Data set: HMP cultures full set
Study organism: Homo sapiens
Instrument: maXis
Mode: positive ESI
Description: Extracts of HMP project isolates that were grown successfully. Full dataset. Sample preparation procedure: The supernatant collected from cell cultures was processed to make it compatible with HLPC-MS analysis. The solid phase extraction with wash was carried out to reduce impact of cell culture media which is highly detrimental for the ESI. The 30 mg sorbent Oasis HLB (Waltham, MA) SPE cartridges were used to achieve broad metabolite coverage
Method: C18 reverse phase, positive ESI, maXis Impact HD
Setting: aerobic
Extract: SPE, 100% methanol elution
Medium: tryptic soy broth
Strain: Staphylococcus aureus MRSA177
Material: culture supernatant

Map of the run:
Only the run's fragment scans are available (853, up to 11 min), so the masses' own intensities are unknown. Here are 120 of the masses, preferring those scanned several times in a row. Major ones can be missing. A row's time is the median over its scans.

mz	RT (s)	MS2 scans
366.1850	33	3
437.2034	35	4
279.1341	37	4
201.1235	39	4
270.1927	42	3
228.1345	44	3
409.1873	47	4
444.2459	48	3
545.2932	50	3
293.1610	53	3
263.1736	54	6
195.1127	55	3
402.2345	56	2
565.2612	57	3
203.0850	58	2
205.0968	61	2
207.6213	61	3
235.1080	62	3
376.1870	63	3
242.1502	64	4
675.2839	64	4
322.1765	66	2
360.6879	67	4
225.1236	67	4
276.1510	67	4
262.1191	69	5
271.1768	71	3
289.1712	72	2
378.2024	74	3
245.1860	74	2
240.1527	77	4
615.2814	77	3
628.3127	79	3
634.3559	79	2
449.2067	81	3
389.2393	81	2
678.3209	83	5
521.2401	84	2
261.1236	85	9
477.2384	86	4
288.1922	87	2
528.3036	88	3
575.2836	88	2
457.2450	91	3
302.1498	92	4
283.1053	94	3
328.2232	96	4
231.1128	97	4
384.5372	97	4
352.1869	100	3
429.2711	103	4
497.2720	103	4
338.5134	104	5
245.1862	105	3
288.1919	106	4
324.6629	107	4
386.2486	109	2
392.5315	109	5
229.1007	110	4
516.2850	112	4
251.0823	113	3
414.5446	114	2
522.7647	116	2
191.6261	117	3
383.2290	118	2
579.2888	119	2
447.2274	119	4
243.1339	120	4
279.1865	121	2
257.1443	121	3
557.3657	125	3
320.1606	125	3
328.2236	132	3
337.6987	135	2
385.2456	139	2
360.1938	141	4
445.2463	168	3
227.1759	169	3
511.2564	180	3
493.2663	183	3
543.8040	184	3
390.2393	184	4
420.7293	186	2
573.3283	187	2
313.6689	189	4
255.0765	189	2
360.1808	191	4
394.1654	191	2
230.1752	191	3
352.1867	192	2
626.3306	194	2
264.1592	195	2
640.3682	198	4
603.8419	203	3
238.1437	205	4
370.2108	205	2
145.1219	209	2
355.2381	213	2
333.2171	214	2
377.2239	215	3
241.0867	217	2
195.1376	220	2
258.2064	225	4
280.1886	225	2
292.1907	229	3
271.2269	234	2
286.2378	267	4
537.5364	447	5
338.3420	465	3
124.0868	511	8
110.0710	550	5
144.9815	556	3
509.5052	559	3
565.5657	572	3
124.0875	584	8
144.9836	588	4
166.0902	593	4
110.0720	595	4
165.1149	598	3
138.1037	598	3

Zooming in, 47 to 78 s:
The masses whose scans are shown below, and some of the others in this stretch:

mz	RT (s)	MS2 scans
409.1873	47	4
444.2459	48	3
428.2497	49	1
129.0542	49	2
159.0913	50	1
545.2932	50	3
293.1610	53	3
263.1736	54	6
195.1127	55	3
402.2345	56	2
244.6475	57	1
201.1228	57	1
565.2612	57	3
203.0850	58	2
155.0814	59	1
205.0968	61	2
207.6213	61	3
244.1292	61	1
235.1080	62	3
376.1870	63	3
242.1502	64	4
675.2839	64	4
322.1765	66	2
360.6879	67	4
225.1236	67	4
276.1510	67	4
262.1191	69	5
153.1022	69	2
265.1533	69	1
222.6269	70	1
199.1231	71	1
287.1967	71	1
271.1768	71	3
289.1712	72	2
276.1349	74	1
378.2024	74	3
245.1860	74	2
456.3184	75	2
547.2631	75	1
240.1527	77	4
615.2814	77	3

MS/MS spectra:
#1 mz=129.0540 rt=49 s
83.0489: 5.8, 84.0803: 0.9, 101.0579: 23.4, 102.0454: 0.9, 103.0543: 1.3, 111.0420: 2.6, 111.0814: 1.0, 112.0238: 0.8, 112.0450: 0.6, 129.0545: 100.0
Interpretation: Ion formula C6H9O3+; adduct and structure open. This scan alone may not settle the call.

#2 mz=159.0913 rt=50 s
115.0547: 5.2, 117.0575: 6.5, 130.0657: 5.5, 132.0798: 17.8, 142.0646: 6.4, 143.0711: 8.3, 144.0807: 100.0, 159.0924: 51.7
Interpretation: Best ion formula, uncertain: C10H11N2+. This scan alone may not settle the call.

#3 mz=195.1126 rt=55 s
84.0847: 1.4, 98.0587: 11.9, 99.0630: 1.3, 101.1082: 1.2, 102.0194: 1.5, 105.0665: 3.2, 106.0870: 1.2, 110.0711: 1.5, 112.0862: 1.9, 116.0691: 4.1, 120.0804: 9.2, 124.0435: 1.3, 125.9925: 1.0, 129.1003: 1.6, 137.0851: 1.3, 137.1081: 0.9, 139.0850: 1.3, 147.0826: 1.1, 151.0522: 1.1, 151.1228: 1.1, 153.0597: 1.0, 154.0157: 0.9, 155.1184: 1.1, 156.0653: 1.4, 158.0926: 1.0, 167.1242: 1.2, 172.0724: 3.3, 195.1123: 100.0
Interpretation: Best ion formula, uncertain: C10H15N2O2+. Confidence 0.80.
Peaks: 195.1123: precursor; 151.1228: C9H15N2+ (loss of CO2); 137.1081: C8H13N2+ (loss of C2H2O2); 116.0691: C5H10NO2+ (loss of C5H5N); 106.0870: C4H12NO2+ (loss of C6H3N); 105.0665: C3H9N2O2+ (loss of C7H6); 98.0587: C5H8NO+ (loss of C5H7NO)

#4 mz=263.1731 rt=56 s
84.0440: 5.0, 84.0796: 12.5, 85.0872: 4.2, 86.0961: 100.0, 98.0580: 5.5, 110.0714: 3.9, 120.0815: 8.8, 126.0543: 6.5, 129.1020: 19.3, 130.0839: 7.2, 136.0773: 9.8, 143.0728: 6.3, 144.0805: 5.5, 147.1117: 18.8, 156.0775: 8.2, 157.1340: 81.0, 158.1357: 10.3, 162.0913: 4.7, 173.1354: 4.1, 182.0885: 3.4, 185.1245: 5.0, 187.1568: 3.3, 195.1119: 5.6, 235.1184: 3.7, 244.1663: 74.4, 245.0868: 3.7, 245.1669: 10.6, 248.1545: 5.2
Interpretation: Low-mass fragments fit 157.1340 C8H17N2O+, 147.1117 C6H15N2O2+, 144.0805 C10H10N+, 86.0961 C5H12N+, 84.0796 C5H10N+. Commonly read as 86.0961 (leucine or isoleucine immonium), though other structures fit.

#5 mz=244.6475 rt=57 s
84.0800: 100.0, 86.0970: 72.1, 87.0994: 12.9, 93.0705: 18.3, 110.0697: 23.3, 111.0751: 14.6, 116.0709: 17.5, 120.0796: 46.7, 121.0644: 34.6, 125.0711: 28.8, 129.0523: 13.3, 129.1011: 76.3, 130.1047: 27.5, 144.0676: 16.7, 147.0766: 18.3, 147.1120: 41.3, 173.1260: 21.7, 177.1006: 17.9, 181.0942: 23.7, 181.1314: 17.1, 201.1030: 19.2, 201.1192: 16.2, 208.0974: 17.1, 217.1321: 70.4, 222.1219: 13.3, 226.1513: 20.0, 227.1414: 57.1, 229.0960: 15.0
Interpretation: No confident match or formula.

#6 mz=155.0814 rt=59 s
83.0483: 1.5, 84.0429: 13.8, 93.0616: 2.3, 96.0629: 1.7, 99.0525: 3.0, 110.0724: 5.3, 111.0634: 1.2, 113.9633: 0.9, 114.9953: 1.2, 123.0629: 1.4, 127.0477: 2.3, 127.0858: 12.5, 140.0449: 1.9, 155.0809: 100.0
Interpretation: C7H11N2O2+; most likely C7H10N2O2 as [M+H]+. No structure assigned.

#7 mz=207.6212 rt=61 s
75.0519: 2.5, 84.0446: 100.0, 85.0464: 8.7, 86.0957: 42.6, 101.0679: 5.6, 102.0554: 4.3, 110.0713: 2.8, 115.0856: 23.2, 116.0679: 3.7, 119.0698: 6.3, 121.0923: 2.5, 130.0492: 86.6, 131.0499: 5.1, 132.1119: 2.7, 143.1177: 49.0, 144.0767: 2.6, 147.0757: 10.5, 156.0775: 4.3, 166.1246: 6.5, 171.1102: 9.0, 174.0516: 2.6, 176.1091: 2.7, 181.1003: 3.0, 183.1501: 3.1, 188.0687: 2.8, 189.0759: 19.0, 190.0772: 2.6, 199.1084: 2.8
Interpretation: Unknown.

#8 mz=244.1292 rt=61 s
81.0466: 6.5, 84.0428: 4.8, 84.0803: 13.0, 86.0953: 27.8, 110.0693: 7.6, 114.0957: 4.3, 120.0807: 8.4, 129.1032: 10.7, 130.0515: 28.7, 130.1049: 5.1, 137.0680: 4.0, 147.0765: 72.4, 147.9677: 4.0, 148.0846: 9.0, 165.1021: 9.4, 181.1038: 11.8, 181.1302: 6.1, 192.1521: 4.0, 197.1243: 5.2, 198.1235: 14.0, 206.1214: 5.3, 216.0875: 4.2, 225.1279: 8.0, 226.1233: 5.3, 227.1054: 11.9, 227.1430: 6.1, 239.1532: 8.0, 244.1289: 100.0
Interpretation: Best ion formula, uncertain: C10H18N3O4+. Confidence 0.80.
Peaks: 244.1289: precursor; 198.1235: C9H16N3O2+ (loss of CH2O2); 165.1021: C9H13N2O+ (loss of CH5NO3); 147.0765: C5H11N2O3+ (loss of C5H7NO); 130.0515: C8H6N2+•; 129.1032: C6H13N2O+; 86.0953: C5H12N+; 84.0803: C5H10N+

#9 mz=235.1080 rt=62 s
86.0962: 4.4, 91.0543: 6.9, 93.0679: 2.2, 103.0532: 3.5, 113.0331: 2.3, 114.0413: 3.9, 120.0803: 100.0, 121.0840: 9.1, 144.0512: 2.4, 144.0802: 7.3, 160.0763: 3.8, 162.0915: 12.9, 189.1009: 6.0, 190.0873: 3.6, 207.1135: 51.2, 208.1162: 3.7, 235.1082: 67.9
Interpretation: [M+H]+ of C12H14N2O3; a weak lead is CYCLO(-PHE-SER), O=C1NC(Cc2ccccc2)C(=O)NC1CO or something close to it. Confidence 0.59.
Peaks: 235.1082: precursor; 207.1135: C11H15N2O2+ (loss of CO); 189.1009: C11H13N2O+ (loss of CH2O2); 162.0915: C10H12NO+ (loss of C2H3NO2); 144.0802: C10H10N+ (loss of C2H5NO3); 91.0543: C7H7+

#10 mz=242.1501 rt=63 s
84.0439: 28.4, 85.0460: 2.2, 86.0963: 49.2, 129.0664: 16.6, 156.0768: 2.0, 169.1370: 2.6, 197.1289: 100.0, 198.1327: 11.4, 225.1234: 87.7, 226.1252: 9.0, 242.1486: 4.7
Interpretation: [M+H]+ of C11H19N3O3; a weak lead is CC(C)CC1NC(=O)C(CCC(N)=O)NC1=O or something close to it. Confidence 0.63. Class: Carboxylic acids and derivatives.
Peaks: 242.1486: precursor; 225.1234: C11H17N2O3+ (loss of NH3); 197.1289: C10H17N2O2+ (loss of CH3NO); 129.0664: C5H9N2O2+; 86.0963: C5H12N+; 84.0439: C4H6NO+

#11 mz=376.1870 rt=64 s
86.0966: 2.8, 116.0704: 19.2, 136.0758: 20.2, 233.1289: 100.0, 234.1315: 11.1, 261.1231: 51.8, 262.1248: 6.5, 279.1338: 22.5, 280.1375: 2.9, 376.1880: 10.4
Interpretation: Likely Pro-Tyr-Pro, O=C(NC(Cc1ccc(O)cc1)C(=O)N1CCCC1C(=O)O)C1CCCN1 or a close isomer (C19H25N3O5, [M+H]+). Confidence 0.74.
Peaks: 376.1880: precursor; 279.1338: C14H19N2O4+ (loss of C5H7NO); 261.1231: C14H17N2O3+; 233.1289: C13H17N2O2+; 136.0758: C8H10NO+; 116.0704: C5H10NO2+

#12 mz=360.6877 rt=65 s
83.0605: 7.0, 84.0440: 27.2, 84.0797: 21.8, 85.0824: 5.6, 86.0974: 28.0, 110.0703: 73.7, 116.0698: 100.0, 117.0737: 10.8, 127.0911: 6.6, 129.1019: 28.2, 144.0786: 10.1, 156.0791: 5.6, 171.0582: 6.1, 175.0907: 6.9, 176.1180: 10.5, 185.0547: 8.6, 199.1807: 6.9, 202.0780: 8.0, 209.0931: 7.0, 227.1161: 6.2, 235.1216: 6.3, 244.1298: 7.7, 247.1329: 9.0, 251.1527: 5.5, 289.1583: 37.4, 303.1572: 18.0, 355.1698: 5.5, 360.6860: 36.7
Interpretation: Low-mass fragments fit 116.0698 C5H10NO2+, 86.0974 C5H12N+, 84.0797 C5H10N+, 84.0440 C4H6NO+, 83.0605 C4H7N2+. Commonly read as 86.0974 (leucine or isoleucine immonium), 84.0797 (lysine or pipecolate immonium), 84.0440 (glutamate or glutamine fragment), though other structures fit.

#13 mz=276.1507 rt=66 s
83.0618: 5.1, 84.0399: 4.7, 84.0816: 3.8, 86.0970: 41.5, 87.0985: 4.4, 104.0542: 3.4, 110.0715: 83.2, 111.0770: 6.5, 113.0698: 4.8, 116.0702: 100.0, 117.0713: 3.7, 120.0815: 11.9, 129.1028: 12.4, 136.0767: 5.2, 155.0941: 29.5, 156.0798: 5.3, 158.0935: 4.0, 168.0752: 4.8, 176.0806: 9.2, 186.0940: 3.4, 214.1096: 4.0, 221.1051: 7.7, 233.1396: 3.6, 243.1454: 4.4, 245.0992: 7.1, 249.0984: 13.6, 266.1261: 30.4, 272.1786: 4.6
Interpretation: Low-mass fragments fit 129.1028 C6H13N2O+, 86.0970 C5H12N+. Commonly read as 86.0970 (leucine or isoleucine immonium), though other structures fit.

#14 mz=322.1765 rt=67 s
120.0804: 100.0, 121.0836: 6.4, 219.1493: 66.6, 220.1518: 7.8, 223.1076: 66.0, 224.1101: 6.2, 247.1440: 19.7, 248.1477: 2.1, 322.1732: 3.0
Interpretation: Likely Val-Phe-Gly, CC(C)C(N)C(=O)NC(Cc1ccccc1)C(=O)NCC(=O)O or a close isomer (C16H23N3O4, [M+H]+). Confidence 0.79. Class: Polypeptides.
Peaks: 322.1732: precursor; 247.1440: C14H19N2O2+ (loss of C2H5NO2); 223.1076: C11H15N2O3+ (loss of C5H9NO); 219.1493: C13H19N2O+

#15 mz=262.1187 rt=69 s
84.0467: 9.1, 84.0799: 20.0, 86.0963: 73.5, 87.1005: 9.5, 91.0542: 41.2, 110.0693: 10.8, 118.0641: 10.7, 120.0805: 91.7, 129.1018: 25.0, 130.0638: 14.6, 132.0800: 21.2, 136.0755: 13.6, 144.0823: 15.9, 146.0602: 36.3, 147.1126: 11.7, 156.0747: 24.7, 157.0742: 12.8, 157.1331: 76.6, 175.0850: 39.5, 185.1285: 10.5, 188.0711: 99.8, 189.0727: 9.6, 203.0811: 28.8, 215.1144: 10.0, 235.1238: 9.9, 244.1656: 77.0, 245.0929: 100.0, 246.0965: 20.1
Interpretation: [M+H]+ of C13H15N3O3; a weak lead is Glycyl-tryptophan, NCC(=O)NC(Cc1c[nH]c2ccccc12)C(=O)O or something close to it. Confidence 0.50.
Ranked candidates for C13H15N3O3 [M+H]+: Glycyl-tryptophan, NCC(=O)NC(Cc1c[nH]c2ccccc12)C(=O)O: 0.25; Trp-gly, NC(Cc1c[nH]c2ccccc12)C(=O)NCC(=O)O: 0.06; other: 0.69
Peaks: 245.0929: C13H13N2O3+ (loss of NH3); 203.0811: C11H11N2O2+ (loss of C2H5NO); 188.0711: C11H10NO2+ (loss of C2H6N2O); 175.0850: C10H11N2O+ (loss of C3H5NO2); 146.0602: C9H8NO+; 136.0755: C8H10NO+; 132.0800: C9H10N+; 130.0638: C9H8N+; 118.0641: C8H8N+; 91.0542: C7H7+; 86.0963: C5H12N+; 84.0799: C5H10N+

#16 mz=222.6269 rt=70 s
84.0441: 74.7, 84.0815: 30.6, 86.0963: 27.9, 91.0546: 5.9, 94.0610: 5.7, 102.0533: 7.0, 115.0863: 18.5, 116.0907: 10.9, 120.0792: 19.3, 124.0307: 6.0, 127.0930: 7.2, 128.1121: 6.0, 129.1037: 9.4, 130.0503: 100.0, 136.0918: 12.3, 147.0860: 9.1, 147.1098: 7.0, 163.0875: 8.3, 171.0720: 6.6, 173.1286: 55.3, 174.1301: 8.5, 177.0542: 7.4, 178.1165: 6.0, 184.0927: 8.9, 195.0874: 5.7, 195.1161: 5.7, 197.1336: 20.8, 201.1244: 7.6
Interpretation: Unassigned.

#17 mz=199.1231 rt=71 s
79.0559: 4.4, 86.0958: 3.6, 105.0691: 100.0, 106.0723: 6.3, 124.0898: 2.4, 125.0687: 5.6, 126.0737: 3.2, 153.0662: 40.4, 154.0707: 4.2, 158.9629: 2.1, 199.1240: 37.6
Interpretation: C13H15N2+; most likely C13H14N2 as [M+H]+. No structure assigned. This scan alone may not settle the call. Confidence 0.82.
Ranked candidates: 1-[(3-methylphenyl)methyl]pyridin-4-imine, Cc1cccc(Cn2ccc(=N)cc2)c1 as [M+H]+: 0.05; N-(2-ethylphenyl)-1-(1H-pyrrol-2-yl)methanimine, CCc1ccccc1N=Cc1ccc[nH]1 as [M+H]+: 0.04; 1-[(3-methylphenyl)methyl]pyridin-1-ium-2-amine, Cc1cccc(C[n+]2ccccc2N)c1 as [M]+: 0.03; 1-[(4-methylphenyl)methyl]pyridin-4-imine, Cc1ccc(Cn2ccc(=N)cc2)cc1 as [M+H]+: 0.03; other: 0.85
Peaks: 199.1240: precursor; 105.0691: C8H9+ (loss of C5H6N2)

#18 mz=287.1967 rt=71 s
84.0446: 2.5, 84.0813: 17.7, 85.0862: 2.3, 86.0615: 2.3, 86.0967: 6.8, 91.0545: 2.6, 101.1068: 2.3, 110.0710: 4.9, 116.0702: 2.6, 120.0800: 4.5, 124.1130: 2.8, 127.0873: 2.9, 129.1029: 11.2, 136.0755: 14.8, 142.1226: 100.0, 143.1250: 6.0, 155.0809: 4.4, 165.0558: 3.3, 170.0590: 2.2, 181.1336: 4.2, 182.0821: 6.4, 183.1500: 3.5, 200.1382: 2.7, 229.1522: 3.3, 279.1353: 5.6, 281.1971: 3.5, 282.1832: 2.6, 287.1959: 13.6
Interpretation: C14H27N2O4+; most likely C14H26N2O4 as [M+H]+. No structure assigned. Confidence 0.78.
Peaks: 287.1959: precursor; 181.1336: C10H17N2O+; 155.0809: C7H11N2O2+; 142.1226: C8H16NO+; 136.0755: C8H10NO+; 129.1029: C6H13N2O+; 86.0967: C5H12N+; 84.0813: C5H10N+

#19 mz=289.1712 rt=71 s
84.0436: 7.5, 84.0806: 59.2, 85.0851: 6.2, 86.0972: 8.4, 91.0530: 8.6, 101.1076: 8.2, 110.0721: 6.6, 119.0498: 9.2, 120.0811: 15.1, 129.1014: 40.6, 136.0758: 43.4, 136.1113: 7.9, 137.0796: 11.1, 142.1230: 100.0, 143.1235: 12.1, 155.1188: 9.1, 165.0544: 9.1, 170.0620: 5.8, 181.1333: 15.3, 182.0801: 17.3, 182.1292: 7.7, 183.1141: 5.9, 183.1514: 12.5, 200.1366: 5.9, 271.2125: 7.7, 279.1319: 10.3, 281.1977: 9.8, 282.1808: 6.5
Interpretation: Low-mass fragments fit 142.1230 C8H16NO+, 136.1113 C9H14N+, 101.1076 C5H13N2+, 86.0972 C5H12N+, 84.0806 C5H10N+. Commonly read as 84.0806 (lysine or pipecolate immonium), though other structures fit.

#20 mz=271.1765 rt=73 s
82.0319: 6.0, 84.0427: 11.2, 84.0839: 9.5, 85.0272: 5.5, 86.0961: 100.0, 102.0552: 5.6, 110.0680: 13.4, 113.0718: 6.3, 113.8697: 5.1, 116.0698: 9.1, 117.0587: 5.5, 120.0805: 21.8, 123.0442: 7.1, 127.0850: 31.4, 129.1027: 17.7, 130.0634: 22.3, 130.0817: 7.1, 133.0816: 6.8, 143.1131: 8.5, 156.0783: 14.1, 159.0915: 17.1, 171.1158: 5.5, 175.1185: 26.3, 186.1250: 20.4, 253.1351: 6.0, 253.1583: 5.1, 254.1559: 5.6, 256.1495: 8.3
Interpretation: Low-mass fragments fit 129.1027 C6H13N2O+, 116.0698 C5H10NO2+, 113.0718 C5H9N2O+, 102.0552 C4H8NO2+, 86.0961 C5H12N+. Commonly read as 86.0961 (leucine or isoleucine immonium), though other structures fit.

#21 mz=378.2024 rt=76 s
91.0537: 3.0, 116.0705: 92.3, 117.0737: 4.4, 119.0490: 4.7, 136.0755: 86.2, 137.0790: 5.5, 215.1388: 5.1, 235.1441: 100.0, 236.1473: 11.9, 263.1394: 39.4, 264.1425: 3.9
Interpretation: C19H28N3O5+; most likely C19H27N3O5 as [M+H]+. No structure assigned. Confidence 0.97.
Ranked candidates for C19H27N3O5 [M+H]+: Val-Tyr-Pro, CC(C)C(N)C(=O)NC(Cc1ccc(O)cc1)C(=O)N1CCCC1C(=O)O: 0.27; Tyr-Val-Pro, CC(C)C(NC(=O)C(N)Cc1ccc(O)cc1)C(=O)N1CCCC1C(=O)O: 0.20; other: 0.53
Peaks: 263.1394: C14H19N2O3+; 235.1441: C13H19N2O2+; 215.1388: C10H19N2O3+; 136.0755: C8H10NO+; 119.0490: C8H7O+; 116.0705: C5H10NO2+

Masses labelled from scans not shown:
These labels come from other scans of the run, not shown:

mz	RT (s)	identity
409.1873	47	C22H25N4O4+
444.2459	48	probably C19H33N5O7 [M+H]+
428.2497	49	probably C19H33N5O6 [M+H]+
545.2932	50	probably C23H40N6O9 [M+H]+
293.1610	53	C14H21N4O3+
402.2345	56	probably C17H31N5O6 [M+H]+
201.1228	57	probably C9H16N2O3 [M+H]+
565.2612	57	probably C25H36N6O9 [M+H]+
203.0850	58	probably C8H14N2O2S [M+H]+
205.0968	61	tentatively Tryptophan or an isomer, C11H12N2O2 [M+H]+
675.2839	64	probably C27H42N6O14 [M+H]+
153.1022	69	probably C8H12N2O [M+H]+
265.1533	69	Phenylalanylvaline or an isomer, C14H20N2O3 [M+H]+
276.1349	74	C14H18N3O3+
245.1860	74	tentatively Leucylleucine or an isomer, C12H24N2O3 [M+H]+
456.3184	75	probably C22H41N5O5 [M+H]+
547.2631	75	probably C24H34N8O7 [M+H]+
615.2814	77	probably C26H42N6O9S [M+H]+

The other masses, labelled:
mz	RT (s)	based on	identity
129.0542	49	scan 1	probably C6H9O3+
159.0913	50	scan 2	tentatively C10H11N2+
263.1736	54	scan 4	unassigned
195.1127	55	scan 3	tentatively C10H15N2O2+
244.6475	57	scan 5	unassigned
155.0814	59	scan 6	probably C7H10N2O2 [M+H]+
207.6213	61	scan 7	unassigned
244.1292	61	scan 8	tentatively C10H18N3O4+
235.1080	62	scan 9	tentatively CYCLO(-PHE-SER) or an isomer, C12H14N2O3 [M+H]+
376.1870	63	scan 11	likely Pro-Tyr-Pro or an isomer, C19H25N3O5 [M+H]+
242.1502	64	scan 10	tentatively CC(C)CC1NC(=O)C(CCC(N)=O)NC1=O or an isomer, C11H19N3O3 [M+H]+
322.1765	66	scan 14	likely Val-Phe-Gly or an isomer, C16H23N3O4 [M+H]+
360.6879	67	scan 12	unassigned
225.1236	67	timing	probably [M+H-NH3]+ of the molecule that gives 242.1502 (tentatively CC(C)CC1NC(=O)C(CCC(N)=O)NC1=O or an isomer)
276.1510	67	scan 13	unassigned
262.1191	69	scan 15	tentatively Glycyl-tryptophan or an isomer, C13H15N3O3 [M+H]+
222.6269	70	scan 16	unassigned
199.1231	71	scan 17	probably C13H14N2 [M+H]+
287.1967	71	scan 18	probably C14H26N2O4 [M+H]+
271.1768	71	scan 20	unassigned
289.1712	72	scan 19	unassigned
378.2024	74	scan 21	probably C19H27N3O5 [M+H]+
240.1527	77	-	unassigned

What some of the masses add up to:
- At 64 s, 2 masses probably come from one molecule, tentatively CC(C)CC1NC(=O)C(CCC(N)=O)NC1=O or an isomer (C11H19N3O3): 242.1502 [M+H]+ and 225.1236 [M+H-NH3]+.